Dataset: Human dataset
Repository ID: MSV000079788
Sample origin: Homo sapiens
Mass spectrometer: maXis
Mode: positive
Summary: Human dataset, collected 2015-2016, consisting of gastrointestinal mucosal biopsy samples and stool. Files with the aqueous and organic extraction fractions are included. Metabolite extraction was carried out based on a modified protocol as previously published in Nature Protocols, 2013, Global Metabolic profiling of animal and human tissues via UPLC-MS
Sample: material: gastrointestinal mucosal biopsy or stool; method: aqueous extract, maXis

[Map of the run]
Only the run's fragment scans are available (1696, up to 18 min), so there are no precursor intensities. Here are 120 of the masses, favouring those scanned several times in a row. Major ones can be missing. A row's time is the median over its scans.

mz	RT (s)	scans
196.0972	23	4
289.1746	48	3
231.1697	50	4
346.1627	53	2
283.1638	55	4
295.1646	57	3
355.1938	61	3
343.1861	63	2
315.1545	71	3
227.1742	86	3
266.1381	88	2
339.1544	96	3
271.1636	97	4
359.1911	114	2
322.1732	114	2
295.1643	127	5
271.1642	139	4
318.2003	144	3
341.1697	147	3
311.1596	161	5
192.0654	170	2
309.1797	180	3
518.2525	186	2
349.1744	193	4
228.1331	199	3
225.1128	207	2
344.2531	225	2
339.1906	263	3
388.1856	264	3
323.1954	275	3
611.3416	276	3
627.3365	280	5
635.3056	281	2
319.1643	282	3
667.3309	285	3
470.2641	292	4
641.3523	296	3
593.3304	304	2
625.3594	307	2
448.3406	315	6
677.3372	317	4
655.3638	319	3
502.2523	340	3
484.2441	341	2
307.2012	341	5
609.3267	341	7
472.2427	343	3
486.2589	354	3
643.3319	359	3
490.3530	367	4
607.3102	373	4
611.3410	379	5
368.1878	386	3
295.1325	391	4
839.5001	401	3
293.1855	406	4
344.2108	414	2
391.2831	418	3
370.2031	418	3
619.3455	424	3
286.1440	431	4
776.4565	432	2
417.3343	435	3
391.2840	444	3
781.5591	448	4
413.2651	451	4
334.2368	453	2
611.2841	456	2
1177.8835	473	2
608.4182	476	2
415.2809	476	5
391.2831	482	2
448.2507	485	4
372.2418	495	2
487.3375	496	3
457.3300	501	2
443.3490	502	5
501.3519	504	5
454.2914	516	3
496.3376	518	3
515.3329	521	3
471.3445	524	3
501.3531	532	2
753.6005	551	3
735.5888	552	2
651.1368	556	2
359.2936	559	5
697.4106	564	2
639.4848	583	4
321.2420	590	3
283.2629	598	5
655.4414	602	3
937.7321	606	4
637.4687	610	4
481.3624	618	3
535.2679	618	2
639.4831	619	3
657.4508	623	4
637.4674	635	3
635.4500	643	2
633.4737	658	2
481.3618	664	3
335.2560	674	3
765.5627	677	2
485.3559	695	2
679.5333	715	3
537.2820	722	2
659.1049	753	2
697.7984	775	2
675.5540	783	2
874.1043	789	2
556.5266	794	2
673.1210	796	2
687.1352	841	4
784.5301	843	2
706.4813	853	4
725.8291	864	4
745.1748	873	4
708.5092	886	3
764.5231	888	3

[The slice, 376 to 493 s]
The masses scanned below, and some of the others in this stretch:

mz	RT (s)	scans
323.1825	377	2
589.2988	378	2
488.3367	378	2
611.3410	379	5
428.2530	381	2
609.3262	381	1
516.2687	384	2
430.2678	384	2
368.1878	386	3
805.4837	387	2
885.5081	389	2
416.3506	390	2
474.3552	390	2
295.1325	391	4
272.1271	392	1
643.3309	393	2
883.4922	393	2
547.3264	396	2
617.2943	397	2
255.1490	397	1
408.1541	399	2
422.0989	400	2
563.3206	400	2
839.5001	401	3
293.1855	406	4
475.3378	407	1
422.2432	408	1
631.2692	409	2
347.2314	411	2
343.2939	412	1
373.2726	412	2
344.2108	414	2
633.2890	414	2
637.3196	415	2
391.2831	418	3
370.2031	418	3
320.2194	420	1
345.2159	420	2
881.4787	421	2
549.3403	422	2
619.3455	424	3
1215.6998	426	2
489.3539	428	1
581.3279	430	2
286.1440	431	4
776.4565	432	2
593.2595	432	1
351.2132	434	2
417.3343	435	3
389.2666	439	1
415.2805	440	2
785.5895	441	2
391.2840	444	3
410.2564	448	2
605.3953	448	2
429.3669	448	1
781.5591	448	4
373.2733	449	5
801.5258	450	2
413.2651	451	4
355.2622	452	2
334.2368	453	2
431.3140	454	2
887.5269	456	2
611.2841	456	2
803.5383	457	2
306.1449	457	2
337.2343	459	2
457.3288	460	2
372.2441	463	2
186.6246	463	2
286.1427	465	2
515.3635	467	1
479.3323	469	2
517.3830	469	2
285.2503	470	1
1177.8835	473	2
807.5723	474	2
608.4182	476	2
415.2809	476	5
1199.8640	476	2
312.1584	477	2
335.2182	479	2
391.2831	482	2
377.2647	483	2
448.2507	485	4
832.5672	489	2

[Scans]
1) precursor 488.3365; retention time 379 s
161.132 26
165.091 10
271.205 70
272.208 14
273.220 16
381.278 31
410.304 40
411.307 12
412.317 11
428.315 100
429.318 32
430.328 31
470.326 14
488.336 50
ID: C29H46NO5+; most likely C29H45NO5 as [M+H]+. No structure assigned. Estimated probability 0.96. Class: Steroids and steroid derivatives.
Peak assignments:
  488.336 = C29H46NO5+ (precursor)
  470.326 = C29H44NO4+ (H2O lost)
  428.315 = C27H42NO3+ (C2H4O2 lost)
  410.304 = C27H40NO2+ (C2H6O3 lost)
  381.278 = C26H37O2+
  273.220 = C19H29O+
  271.205 = C19H27O+
  165.091 = C10H13O2+
  161.132 = C12H17+

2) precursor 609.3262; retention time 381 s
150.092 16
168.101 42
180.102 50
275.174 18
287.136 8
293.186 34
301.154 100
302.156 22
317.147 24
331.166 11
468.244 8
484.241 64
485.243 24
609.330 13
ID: C33H45N4O7+; most likely C33H44N4O7 as [M+H]+. No structure assigned. Estimated probability 0.91. Class: Tetrapyrroles and derivatives.
Peak assignments:
  609.330 = C33H45N4O7+ (precursor)
  484.241 = C26H34N3O6+
  331.166 = C18H23N2O4+
  301.154 = C17H21N2O3+
  293.186 = C16H25N2O3+
  287.136 = C11H19N4O5+
  275.174 = C16H23N2O2+
  180.102 = C10H14NO2+
  168.101 = C9H14NO2+
Structure candidates for C33H44N4O7 [M+H]+, most likely first:
  CCC1=C(C)C(Cc2[nH]c(Cc3[nH]c(CC4NC(=O)C(C)=C4CCO)c(C)c3CCC(=O)O)c(CCC(=O)O)c2C)NC1=O (13%)
  not listed (87%)

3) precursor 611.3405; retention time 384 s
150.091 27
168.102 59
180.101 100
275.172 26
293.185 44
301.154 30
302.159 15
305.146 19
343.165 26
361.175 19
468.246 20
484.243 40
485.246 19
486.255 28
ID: C33H47N4O7+; most likely C33H46N4O7 as [M+H]+. No structure assigned. Estimated probability 0.92. Class: Tetrapyrroles and derivatives.
Peak assignments:
  484.243 = C26H34N3O6+
  468.246 = C26H34N3O5+
  361.175 = C19H25N2O5+
  343.165 = C19H23N2O4+
  301.154 = C17H21N2O3+
  293.185 = C16H25N2O3+
  180.101 = C10H14NO2+
  168.102 = C9H14NO2+
  150.091 = C9H12NO+

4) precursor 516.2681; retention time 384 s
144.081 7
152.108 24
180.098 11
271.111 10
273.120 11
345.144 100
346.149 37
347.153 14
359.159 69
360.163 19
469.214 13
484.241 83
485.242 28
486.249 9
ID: Mass differences fit CH4O to 484.241. Fragments with one fitting formula: 152.108 C9H14NO+, 144.081 C10H10N+.

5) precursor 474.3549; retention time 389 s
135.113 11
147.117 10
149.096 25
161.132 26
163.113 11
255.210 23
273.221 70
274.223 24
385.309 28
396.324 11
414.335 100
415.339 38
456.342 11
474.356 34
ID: Composition C29H48NO4+; not identified further. Estimated probability 0.99. Class: Steroids and steroid derivatives.
Peak assignments:
  474.356 = C29H48NO4+ (precursor)
  414.335 = C27H44NO2+ (C2H4O2 lost)
  396.324 = C27H42NO+ (C2H6O3 lost)
  385.309 = C26H41O2+ (C3H7NO2 lost)
  273.221 = C19H29O+
  255.210 = C19H27+
  161.132 = C12H17+
  149.096 = C10H13O+
  147.117 = C11H15+

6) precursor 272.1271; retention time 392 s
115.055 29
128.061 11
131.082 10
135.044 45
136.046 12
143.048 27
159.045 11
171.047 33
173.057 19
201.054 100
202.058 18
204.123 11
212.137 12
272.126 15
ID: Composition C16H18NO3+; not identified further. Estimated probability 1.00. Class: Benzodioxoles.
Peak assignments:
  272.126 = C16H18NO3+ (precursor)
  201.054 = C12H9O3+ (C4H9N lost)
  159.045 = C10H7O2+
  143.048 = C10H7O+
  135.044 = C8H7O2+
  128.061 = C10H8+•

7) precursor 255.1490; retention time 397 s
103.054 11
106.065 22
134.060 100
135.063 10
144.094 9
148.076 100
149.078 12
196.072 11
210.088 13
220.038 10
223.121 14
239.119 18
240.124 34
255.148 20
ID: C16H19N2O+; most likely C16H18N2O as [M+H]+. No structure assigned. Estimated probability 0.90. Class: Benzene and substituted derivatives.
Peak assignments:
  255.148 = C16H19N2O+ (precursor)
  240.124 = C15H16N2O+•
  223.121 = C15H15N2+ (CH4O lost)
  148.076 = C9H10NO+
  134.060 = C8H8NO+
  106.065 = C7H8N+
  103.054 = C8H7+

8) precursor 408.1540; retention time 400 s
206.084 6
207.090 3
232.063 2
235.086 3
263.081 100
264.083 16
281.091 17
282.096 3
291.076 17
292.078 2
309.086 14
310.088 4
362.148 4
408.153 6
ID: C22H22N3O5+; most likely C22H21N3O5 as [M+H]+. No structure assigned. Estimated probability 0.91.
Peak assignments:
  408.153 = C22H22N3O5+ (precursor)
  309.086 = C17H13N2O4+ (C5H9NO lost)
  291.076 = C17H11N2O3+
  281.091 = C16H13N2O3+
  263.081 = C16H11N2O2+
Structure candidates for C22H21N3O5 [M+H]+, most likely first:
  CC(C)C(NC(=O)c1cc2c([nH]c3ccccc32)c(-c2ccc(CO)o2)n1)C(=O)O (in silico) (23%)
  not listed (77%)

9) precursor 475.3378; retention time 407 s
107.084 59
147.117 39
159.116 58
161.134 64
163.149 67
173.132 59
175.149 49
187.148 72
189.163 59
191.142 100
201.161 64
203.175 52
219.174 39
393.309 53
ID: Tentative composition C29H47O5+. This scan alone may not settle the call.

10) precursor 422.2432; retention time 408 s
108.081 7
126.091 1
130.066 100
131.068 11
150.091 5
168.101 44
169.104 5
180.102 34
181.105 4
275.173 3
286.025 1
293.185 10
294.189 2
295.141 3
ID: C25H32N3O3+; most likely C25H31N3O3 as [M+H]+. No structure assigned. Estimated probability 0.90.
Peak assignments:
  293.185 = C16H25N2O3+
  180.102 = C10H14NO2+
  168.101 = C9H14NO2+
  150.091 = C9H12NO+
  130.066 = C9H8N+
  108.081 = C7H10N+

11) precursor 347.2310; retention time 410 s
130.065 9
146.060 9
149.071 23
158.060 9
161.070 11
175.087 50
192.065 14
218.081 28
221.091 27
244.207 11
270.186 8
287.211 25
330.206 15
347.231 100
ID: C20H31N2O3+; most likely C20H30N2O3 as [M+H]+. No structure assigned. Estimated probability 0.89.
Peak assignments:
  347.231 = C20H31N2O3+ (precursor)
  330.206 = C20H28NO3+ (NH3 lost)
  287.211 = C18H27N2O+ (C2H4O2 lost)
  270.186 = C18H24NO+ (C2H7NO2 lost)
  244.207 = C17H26N+
  221.091 = C11H13N2O3+
  218.081 = C12H12NO3+
  192.065 = C10H10NO3+
  175.087 = C10H11N2O+
  161.070 = C9H9N2O+
  158.060 = C10H8NO+
  149.071 = C8H9N2O+
  146.060 = C9H8NO+
  130.065 = C9H8N+

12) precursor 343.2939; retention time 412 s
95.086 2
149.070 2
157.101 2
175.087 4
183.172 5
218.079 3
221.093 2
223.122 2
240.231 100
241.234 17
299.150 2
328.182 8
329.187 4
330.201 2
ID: Composition C19H39N2O3+; not identified further. Estimated probability 1.00. Class: Carboxylic acids and derivatives.
Peak assignments:
  240.231 = C15H30NO+

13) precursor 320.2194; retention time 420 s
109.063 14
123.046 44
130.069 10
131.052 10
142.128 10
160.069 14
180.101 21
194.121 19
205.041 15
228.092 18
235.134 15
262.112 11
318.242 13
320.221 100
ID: Tentative composition C19H30NO3+. This scan alone may not settle the call. Much of the strong signal is not assigned to this ion.

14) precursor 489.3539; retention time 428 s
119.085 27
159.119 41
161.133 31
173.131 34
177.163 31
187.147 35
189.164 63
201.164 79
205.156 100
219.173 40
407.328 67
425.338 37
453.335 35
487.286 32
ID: Composition C30H49O5+; not identified further. Estimated probability 1.00. Class: Prenol lipids.
Peak assignments:
  453.335 = C30H45O3+ (2 H2O lost)
  425.338 = C29H45O2+ (CH2O2 + H2O lost)
  407.328 = C29H43O+
  219.173 = C15H23O+
  201.164 = C15H21+
  189.164 = C14H21+
  187.147 = C14H19+
  177.163 = C13H21+
  119.085 = C9H11+

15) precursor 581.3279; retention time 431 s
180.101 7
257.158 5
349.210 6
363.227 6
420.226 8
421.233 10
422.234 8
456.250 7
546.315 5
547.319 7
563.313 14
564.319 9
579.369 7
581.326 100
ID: No confident match or formula.

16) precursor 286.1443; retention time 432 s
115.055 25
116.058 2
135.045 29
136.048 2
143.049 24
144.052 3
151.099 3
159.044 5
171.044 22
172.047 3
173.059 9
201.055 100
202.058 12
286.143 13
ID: C17H19NO3, seen as [M+H]+. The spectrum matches Piperine, O=C(C=CC=Cc1ccc2c(c1)OCO2)N1CCCCC1 (MSI level 2). (Alkaloids and derivatives).
Peak assignments:
  286.143 = C17H20NO3+ (precursor)
  201.055 = C12H9O3+ (piece *C(=O)C=CC=Cc1ccc2c(c1)OCO2)
  173.059 = C11H9O2+ (piece *C=CC=Cc1ccc2c(c1)OCO2)
  171.044 = C11H7O2+
  159.044 = C10H7O2+
  143.049 = C10H7O+
  135.045 = C8H7O2+

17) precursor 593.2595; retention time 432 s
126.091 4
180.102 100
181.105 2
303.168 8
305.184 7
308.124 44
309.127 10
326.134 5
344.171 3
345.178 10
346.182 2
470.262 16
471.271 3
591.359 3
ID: Elutes with scan 16, and together they fit one molecule, C17H19NO3, as [M+H]+ there and [2M+Na]+ here. So this ion is probably C34H38N2NaO6+.
Peak assignments:
  326.134 = C17H21NNaO4+
  308.124 = C17H19NNaO3+
  180.102 = C10H14NO2+

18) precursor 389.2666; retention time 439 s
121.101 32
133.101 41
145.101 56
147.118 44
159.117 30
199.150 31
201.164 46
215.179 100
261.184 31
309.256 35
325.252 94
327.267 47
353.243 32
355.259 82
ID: Composition C24H37O4+; not identified further. Estimated probability 0.96. Class: Steroids and steroid derivatives.
Peak assignments:
  327.267 = C23H35O+ (CH2O3 lost)
  325.252 = C23H33O+ (CH2O2 + H2O lost)
  309.256 = C23H33+ (CH4O4 lost)
  261.184 = C17H25O2+
  215.179 = C16H23+
  201.164 = C15H21+
  159.117 = C12H15+
  147.118 = C11H15+
  145.101 = C11H13+
  133.101 = C10H13+
  121.101 = C9H13+
Structure candidates, most likely first:
  3,12-Diketocholanic acid, CC(CCC(=O)O)C1CCC2C3CCC4CC(=O)CCC4(C)C3CC(=O)C12C as [M+H]+ (6%)
  3-alpha-7-beta-12-keto, CC(CCC(=O)O)C1CCC2C3C(O)CC4CC(O)CCC4(C)C3CC(=O)C12C as [M+H-H2O]+ (5%)
  not listed (89%)

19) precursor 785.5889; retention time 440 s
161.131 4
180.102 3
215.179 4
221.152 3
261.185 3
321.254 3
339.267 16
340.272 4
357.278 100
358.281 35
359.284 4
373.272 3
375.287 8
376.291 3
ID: Composition C48H81O8+; not identified further. Estimated probability 1.00. Class: Steroids and steroid derivatives.
Peak assignments:
  375.287 = C24H39O3+
  357.278 = C24H37O2+
  339.267 = C24H35O+
  215.179 = C16H23+

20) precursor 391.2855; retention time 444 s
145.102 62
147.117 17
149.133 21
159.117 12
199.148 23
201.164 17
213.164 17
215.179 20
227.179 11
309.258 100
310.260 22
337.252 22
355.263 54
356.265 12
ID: Neutral formula C24H38O4 ([M+H]+); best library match 12-Ketolithocholic acid, SMILES CC(CCC(=O)O)C1CCC2C3CCC4CC(O)CCC4(C)C3CC(=O)C12C. Class: Steroids and steroid derivatives.
Peak assignments:
  355.263 = C24H35O2+ (2 H2O lost)
  337.252 = C24H33O+ (3 H2O lost)
  309.258 = C23H33+
  227.179 = C17H23+
  215.179 = C16H23+
  213.164 = C16H21+
  201.164 = C15H21+
  199.148 = C15H19+
  159.117 = C12H15+
  149.133 = C11H17+
  147.117 = C11H15+
  145.102 = C11H13+

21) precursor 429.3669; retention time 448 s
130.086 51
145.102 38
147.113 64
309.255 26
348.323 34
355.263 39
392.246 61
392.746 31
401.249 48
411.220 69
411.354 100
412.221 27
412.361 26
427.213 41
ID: Tentative composition C24H49N2O4+. Much of the strong signal is not assigned to this ion.

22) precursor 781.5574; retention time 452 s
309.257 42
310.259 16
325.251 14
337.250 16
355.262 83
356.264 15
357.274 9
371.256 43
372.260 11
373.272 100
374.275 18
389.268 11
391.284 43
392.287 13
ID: Appears at about the same time as scan 20, and the two masses fit one molecule, C24H38O4, as [M+H]+ there and [2M+H]+ here. That would make the ion C48H77O8+.
Peak assignments:
  391.284 = C24H39O4+
  389.268 = C24H37O4+
  373.272 = C24H37O3+
  371.256 = C24H35O3+
  355.262 = C24H35O2+
  337.250 = C24H33O+
  325.251 = C23H33O+
  309.257 = C23H33+

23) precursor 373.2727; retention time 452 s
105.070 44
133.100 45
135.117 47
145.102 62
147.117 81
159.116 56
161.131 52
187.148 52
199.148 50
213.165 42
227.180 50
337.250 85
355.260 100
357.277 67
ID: Elutes with scan 20, and together they fit one molecule, C24H38O4, as [M+H]+ there and [M+H-H2O]+ here. The ion is then C24H37O3+.
Peak assignments:
  355.260 = C24H35O2+ (H2O lost)
  337.250 = C24H33O+ (2 H2O lost)
  227.180 = C17H23+
  199.148 = C15H19+
  187.148 = C14H19+
  161.131 = C12H17+
  159.116 = C12H15+
  147.117 = C11H15+
  145.102 = C11H13+
  135.117 = C10H15+
  105.070 = C8H9+

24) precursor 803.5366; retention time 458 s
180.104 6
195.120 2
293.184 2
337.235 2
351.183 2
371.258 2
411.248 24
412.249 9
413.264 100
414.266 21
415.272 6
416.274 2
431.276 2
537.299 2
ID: Composition C48H76NaO8+; not identified further. Estimated probability 1.00. Class: Steroids and steroid derivatives.
Peak assignments:
  413.264 = C24H38NaO4+
  411.248 = C24H36NaO4+

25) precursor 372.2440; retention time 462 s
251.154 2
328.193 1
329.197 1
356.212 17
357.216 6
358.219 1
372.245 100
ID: Level 2: Gentian violet cation | C25H30N3 | [M]+ | CN(C)c1ccc(C(=C2C=CC(=[N+](C)C)C=C2)c2ccc(N(C)C)cc2)cc1. Belongs to Benzenoids > Benzene and substituted derivatives.
Peak assignments:
  372.245 = C25H30N3+ (precursor)
  356.212 = C24H26N3+ (CH4 lost)
  251.154 = C17H19N2+

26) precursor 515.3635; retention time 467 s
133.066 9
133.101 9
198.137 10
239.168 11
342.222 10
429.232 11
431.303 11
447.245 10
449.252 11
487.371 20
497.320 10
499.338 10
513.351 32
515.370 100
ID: Mass differences fit CO to 487.371. Fragments with one fitting formula: 133.101 C10H13+.

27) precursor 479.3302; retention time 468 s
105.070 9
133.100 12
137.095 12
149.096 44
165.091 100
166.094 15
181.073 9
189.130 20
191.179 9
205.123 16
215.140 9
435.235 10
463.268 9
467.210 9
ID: Fragments with one fitting formula: 105.070 C8H9+.

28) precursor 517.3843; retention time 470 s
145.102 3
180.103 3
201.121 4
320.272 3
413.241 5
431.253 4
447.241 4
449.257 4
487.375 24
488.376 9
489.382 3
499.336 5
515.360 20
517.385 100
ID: Mass differences fit CH2O to 487.375. Fragments with one fitting formula: 145.102 C11H13+.

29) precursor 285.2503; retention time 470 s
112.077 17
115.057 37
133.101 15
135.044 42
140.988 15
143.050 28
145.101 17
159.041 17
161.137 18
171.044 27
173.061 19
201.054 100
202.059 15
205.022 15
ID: Unassigned.

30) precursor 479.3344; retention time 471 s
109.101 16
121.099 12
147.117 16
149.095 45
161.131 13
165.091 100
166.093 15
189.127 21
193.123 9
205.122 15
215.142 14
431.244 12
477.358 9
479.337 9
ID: Fragments with one fitting formula: 147.117 C11H15+, 109.101 C8H13+.

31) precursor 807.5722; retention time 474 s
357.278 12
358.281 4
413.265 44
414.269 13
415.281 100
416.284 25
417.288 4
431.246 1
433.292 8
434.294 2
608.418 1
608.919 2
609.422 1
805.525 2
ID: Composition C48H80NaO8+; not identified further. Estimated probability 1.00. Class: Steroids and steroid derivatives.

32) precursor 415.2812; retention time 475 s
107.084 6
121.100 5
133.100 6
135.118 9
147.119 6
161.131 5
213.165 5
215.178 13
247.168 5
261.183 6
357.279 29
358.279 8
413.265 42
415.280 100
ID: Composition C24H40NaO4+; not identified further. Estimated probability 1.00. Class: Steroids and steroid derivatives.
Peak assignments:
  415.280 = C24H40NaO4+ (precursor)
  357.279 = C24H37O2+
  215.178 = C16H23+
  213.165 = C16H21+
  161.131 = C12H17+
  133.100 = C10H13+
  121.100 = C9H13+
  107.084 = C8H11+

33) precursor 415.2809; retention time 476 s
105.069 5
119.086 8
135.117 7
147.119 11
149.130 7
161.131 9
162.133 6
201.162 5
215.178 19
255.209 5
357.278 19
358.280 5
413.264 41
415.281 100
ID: Composition C24H40NaO4+; not identified further. Estimated probability 0.98. Class: Steroids and steroid derivatives.
Peak assignments:
  415.281 = C24H40NaO4+ (precursor)
  161.131 = C12H17+
  135.117 = C10H15+
  119.086 = C9H11+
  105.069 = C8H9+

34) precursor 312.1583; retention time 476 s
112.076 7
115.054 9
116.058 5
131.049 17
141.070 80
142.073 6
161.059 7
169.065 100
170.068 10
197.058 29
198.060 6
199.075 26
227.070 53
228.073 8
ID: Composition C19H22NO3+; not identified further. Estimated probability 1.00. Class: Benzodioxoles.
Peak assignments:
  227.070 = C14H11O3+ (C5H11N lost)
  199.075 = C13H11O2+
  169.065 = C12H9O+
  161.059 = C10H9O2+
  141.070 = C11H9+
  131.049 = C9H7O+
  115.054 = C9H7+
  112.076 = C6H10NO+

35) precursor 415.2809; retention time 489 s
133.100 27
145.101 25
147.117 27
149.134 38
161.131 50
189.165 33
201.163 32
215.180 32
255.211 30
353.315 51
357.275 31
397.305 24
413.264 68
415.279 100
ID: C24H40NaO4+; most likely C24H40O4 as [M+Na]+. No structure assigned. Estimated probability 0.87. Class: Steroids and steroid derivatives. This scan alone may not settle the call.
Peak assignments:
  415.279 = C24H40NaO4+ (precursor)
  357.275 = C22H38NaO2+ (C2H2O2 lost)
  255.211 = C19H27+
  215.180 = C16H23+
  201.163 = C15H21+
  189.165 = C14H21+
  147.117 = C11H15+
  145.101 = C11H13+

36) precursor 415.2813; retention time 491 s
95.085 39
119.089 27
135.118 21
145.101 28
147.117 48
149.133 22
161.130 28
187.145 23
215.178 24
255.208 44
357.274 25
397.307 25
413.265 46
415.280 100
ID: C24H40NaO4+; most likely C24H40O4 as [M+Na]+. No structure assigned. Estimated probability 0.72. Class: Steroids and steroid derivatives.
Peak assignments:
  415.280 = C24H40NaO4+ (precursor)
  357.274 = C22H38NaO2+ (C2H2O2 lost)
  149.133 = C11H17+
  147.117 = C11H15+
  145.101 = C11H13+
  95.085 = C7H11+

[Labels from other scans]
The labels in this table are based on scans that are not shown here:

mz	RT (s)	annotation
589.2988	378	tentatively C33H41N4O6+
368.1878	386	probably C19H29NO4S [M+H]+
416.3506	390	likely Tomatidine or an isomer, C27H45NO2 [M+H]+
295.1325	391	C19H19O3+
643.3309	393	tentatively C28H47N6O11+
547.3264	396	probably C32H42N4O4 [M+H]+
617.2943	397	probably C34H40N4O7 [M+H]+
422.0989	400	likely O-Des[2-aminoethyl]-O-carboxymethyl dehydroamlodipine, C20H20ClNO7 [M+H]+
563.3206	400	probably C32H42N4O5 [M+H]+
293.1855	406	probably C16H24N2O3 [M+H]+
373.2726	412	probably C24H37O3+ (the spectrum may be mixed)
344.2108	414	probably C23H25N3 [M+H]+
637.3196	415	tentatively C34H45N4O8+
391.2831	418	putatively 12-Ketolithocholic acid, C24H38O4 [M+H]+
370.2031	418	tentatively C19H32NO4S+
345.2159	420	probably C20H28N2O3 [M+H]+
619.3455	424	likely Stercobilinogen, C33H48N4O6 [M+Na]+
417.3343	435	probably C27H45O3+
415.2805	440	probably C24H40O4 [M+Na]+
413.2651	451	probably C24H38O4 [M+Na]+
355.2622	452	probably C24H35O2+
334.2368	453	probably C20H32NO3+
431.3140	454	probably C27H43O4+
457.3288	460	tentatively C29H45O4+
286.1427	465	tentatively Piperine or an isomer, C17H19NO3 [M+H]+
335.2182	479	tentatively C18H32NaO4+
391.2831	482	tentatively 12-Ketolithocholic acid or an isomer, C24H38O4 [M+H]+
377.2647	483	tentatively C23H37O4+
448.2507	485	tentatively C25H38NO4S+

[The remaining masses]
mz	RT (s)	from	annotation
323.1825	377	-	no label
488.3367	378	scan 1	probably C29H45NO5 [M+H]+
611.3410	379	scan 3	probably C33H46N4O7 [M+H]+
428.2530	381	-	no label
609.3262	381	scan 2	probably C33H44N4O7 [M+H]+
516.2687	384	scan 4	no label
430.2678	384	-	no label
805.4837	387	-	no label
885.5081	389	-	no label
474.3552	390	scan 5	C29H48NO4+
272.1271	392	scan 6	C16H18NO3+
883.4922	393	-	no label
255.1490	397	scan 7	probably C16H18N2O [M+H]+
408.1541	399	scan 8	probably C22H21N3O5 [M+H]+
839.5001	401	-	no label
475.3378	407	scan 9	tentatively C29H47O5+
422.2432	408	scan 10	probably C25H31N3O3 [M+H]+
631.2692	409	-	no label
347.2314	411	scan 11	probably C20H30N2O3 [M+H]+
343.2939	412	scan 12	C19H39N2O3+
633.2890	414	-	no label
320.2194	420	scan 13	tentatively C19H30NO3+ (the spectrum may be mixed)
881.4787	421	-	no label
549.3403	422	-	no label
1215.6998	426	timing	probably [2M+Na]+ of the molecule that gives 619.3455 (likely Stercobilinogen)
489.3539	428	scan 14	C30H49O5+
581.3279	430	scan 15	no label
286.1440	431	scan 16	putatively Piperine, C17H19NO3 [M+H]+
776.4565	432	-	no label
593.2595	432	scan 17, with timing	probably [2M+Na]+ of the molecule that gives 286.1440 (putatively Piperine)
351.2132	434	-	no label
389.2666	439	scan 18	C24H37O4+
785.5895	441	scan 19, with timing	probably [2M+H]+ of the molecule that gives 415.2805 (C24H40O4)
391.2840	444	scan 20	putatively 12-Ketolithocholic acid, C24H38O4 [M+H]+
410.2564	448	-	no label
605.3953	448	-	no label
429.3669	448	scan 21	tentatively C24H49N2O4+ (the spectrum may be mixed)
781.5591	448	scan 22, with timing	probably [2M+H]+ of the molecule that gives 391.2840 (putatively 12-Ketolithocholic acid)
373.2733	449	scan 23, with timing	probably [M+H-H2O]+ of the molecule that gives 391.2840 (putatively 12-Ketolithocholic acid)
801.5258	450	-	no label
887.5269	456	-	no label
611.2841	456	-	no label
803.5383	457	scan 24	C48H76NaO8+
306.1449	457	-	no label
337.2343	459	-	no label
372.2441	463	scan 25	putatively Gentian violet cation, C25H30N3 [M]+, usually a lab contaminant
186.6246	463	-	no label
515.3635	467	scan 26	no label
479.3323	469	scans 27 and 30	no label
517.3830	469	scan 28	no label
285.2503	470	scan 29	no label
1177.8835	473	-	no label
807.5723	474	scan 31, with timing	probably [2M+Na]+ of the molecule that gives 415.2809 (C24H40O4)
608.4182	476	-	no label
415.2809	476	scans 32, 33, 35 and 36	probably C24H40O4 [M+Na]+
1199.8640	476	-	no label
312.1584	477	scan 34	C19H22NO3+
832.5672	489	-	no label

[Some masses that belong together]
- At 424 s, 2 masses probably come from one molecule, likely Stercobilinogen (C33H48N4O6): 619.3455 [M+Na]+ and 1215.6998 [2M+Na]+.
- At 431 s, 2 masses probably come from one molecule, putatively Piperine (C17H19NO3): 286.1440 [M+H]+ and 593.2595 [2M+Na]+.
- At 440 s, 2 masses probably come from one molecule, C24H40O4: 415.2805 [M+Na]+ and 785.5895 [2M+H]+.
- At 444 s, 3 masses probably come from one molecule, putatively 12-Ketolithocholic acid (C24H38O4): 391.2840 [M+H]+, 373.2733 [M+H-H2O]+ and 781.5591 [2M+H]+.
- At 476 s, 2 masses probably come from one molecule, C24H40O4: 415.2809 [M+Na]+ and 807.5723 [2M+Na]+.